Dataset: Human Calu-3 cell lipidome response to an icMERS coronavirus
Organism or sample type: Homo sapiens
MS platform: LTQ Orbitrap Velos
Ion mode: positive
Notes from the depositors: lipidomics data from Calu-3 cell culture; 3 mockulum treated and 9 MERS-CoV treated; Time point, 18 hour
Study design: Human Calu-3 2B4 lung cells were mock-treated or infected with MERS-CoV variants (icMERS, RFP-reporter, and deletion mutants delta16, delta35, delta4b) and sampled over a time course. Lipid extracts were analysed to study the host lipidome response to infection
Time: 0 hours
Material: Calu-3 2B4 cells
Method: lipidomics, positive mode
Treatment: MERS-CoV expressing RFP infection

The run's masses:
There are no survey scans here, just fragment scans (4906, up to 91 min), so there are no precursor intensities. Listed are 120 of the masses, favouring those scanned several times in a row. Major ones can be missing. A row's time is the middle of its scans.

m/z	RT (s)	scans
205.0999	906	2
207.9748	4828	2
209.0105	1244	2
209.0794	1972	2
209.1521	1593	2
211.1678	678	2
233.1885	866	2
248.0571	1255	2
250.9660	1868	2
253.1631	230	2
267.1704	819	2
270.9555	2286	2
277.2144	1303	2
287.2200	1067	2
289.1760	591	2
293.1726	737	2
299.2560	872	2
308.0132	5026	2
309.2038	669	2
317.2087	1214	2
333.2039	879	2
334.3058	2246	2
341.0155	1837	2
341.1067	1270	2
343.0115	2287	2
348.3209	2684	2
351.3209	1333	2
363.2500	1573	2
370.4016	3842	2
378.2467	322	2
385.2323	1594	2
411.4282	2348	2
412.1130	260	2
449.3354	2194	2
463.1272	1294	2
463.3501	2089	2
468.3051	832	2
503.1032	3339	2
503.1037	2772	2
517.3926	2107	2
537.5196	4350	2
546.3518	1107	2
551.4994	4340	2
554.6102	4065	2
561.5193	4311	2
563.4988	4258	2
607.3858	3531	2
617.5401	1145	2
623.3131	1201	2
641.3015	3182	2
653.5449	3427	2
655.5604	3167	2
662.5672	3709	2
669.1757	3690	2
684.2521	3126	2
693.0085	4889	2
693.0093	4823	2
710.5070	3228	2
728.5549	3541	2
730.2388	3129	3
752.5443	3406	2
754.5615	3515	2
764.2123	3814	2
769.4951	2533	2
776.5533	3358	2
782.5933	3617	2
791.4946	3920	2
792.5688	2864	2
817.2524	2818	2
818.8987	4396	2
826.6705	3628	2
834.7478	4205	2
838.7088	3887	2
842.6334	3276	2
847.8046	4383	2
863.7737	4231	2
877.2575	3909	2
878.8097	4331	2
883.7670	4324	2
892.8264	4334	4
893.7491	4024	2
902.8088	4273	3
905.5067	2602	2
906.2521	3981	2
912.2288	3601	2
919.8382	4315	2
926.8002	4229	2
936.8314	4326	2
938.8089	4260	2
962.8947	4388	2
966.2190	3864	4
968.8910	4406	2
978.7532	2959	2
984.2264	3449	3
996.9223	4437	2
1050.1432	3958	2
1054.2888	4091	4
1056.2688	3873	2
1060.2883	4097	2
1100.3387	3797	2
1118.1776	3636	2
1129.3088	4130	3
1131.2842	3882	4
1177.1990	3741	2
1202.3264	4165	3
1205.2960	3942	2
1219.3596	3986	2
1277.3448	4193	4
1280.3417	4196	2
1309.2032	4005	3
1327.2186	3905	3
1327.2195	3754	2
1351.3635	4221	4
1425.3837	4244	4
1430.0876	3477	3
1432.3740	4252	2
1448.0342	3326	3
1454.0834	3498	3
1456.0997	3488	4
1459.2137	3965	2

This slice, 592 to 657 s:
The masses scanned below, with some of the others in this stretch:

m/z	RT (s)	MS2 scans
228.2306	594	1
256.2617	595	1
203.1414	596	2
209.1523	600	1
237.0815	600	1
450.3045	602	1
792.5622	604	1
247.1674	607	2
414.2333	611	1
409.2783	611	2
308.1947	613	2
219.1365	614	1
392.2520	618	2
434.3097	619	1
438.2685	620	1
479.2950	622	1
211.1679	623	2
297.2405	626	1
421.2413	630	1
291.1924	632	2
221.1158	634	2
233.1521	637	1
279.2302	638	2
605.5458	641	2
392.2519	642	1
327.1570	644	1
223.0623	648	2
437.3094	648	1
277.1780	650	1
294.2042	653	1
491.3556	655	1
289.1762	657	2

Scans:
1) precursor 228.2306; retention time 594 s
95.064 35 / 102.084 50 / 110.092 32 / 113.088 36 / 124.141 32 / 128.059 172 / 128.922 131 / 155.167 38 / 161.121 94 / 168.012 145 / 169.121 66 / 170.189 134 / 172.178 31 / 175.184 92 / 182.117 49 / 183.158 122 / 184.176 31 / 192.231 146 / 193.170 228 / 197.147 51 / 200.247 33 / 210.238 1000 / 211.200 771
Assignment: Best ion formula, uncertain: C14H30NO+. Much of the strong signal is not assigned to this ion.

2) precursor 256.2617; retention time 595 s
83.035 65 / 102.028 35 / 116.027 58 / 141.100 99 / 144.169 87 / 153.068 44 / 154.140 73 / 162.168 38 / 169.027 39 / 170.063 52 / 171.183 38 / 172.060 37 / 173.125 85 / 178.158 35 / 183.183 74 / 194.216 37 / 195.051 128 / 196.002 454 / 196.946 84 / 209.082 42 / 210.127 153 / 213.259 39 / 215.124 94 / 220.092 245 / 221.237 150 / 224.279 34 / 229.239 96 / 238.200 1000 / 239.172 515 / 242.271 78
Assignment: Best ion formula, uncertain: C16H34NO+. A better scan would help confirm this. Much of the strong signal is not assigned to this ion.

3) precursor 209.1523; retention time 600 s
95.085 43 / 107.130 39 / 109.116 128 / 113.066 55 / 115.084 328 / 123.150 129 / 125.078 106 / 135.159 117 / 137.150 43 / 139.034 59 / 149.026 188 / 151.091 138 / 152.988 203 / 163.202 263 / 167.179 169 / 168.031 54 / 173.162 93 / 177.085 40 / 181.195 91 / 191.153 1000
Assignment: Best ion formula, uncertain: C13H21O2+. A better scan would help confirm this. Much of the strong signal is not assigned to this ion.

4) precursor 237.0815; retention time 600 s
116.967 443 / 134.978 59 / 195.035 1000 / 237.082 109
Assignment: Likely inorganic or metal-containing ion.

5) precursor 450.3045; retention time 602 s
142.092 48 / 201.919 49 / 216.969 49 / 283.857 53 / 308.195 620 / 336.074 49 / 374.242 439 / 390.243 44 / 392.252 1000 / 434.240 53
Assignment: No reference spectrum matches. Formula: undetermined.

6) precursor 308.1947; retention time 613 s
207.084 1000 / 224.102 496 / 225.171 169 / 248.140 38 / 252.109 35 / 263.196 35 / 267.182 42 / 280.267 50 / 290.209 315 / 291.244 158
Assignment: Best ion formula, uncertain: C16H26N3O3+. Much of the strong signal is not assigned to this ion.

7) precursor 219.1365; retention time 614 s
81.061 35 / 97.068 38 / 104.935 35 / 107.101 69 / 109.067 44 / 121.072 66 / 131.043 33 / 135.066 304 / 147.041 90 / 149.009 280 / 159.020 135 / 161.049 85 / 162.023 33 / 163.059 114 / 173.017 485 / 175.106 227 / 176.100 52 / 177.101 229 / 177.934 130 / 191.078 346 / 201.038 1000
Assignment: Composition C14H19O2+; not identified further. A better scan would help confirm this. Much of the strong signal is not assigned to this ion.

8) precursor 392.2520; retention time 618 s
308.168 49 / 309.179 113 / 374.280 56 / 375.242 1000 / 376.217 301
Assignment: Best ion formula, uncertain: C21H34N3O4+. A better scan would help confirm this. Much of the strong signal is not assigned to this ion.

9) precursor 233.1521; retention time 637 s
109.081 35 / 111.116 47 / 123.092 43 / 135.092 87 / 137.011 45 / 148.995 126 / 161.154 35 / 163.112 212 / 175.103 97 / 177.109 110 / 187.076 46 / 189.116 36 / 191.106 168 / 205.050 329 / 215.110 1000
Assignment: Best ion formula, uncertain: C15H21O2+. Much of the strong signal is not assigned to this ion.

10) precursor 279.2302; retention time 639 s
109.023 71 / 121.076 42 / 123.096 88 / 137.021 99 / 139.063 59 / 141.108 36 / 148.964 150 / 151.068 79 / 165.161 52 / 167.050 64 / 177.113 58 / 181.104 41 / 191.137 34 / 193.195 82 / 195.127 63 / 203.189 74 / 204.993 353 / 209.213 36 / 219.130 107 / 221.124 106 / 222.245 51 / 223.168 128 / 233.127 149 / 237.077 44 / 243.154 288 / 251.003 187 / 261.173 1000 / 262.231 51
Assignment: Best ion formula, uncertain: C18H31O2+. Much of the strong signal is not assigned to this ion.

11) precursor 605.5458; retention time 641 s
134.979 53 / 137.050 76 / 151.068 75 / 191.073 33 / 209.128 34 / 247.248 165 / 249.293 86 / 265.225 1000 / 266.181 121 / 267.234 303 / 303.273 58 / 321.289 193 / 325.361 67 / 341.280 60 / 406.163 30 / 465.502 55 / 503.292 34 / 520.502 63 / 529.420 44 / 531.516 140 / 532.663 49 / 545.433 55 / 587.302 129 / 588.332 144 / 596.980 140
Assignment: Composition C39H73O4+; not identified further. A better scan would help confirm this.

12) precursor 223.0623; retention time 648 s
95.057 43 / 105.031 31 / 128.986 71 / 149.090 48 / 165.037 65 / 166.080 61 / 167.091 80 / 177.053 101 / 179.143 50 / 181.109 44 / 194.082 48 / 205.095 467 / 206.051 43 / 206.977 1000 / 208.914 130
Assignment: Likely siloxane background ion. A better scan would help confirm this.

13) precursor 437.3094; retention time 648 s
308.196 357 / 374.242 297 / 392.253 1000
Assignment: Best ion formula, uncertain: C23H41N4O4+.
Assigned peaks: 392.253 = C21H34N3O4+ (loss of C2H7N); 374.242 = C21H32N3O3+; 308.196 = C16H26N3O3+

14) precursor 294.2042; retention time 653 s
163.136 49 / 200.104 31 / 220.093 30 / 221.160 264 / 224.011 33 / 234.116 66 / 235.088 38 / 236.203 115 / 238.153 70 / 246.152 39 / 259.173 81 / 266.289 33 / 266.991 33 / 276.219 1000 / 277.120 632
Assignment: Best ion formula, uncertain: C17H28NO3+. Much of the strong signal is not assigned to this ion.

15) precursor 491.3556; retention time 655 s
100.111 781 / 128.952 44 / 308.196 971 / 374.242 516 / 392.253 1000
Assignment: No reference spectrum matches. Ranked ion formulas (unconfirmed): C27H47N4O4+, score 0.28. Low-mass fragments fit 100.111 C6H14N+.

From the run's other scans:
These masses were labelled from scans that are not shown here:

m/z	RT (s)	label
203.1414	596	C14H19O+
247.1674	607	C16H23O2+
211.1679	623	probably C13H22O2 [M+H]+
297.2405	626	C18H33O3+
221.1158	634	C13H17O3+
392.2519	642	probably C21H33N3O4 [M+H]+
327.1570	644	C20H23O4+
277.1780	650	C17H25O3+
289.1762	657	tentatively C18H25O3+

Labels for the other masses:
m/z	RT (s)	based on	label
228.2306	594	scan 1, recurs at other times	tentatively C14H30NO+ (the spectrum may be mixed) (perhaps background, or a peak's tail)
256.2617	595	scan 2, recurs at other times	tentatively C16H34NO+ (the spectrum may be mixed) (perhaps background, or a peak's tail)
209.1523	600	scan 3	tentatively C13H21O2+ (the spectrum may be mixed)
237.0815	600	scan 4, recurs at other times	probably an inorganic or metal-containing ion (perhaps background, or a peak's tail)
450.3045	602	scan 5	no label
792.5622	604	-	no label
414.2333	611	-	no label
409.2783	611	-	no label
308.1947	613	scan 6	tentatively C16H26N3O3+ (the spectrum may be mixed)
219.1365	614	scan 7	probably C14H19O2+ (the spectrum may be mixed)
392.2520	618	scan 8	tentatively C21H34N3O4+ (the spectrum may be mixed)
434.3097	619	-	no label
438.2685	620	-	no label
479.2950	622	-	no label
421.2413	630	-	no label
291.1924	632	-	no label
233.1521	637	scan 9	tentatively C15H21O2+ (the spectrum may be mixed)
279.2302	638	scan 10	tentatively C18H31O2+ (the spectrum may be mixed)
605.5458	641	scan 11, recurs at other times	probably C39H73O4+ (perhaps background, or a peak's tail)
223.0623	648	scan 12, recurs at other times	probably a siloxane background ion (perhaps background, or a peak's tail)
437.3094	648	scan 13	tentatively C23H41N4O4+
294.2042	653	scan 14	tentatively C17H28NO3+ (the spectrum may be mixed)
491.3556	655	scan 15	no label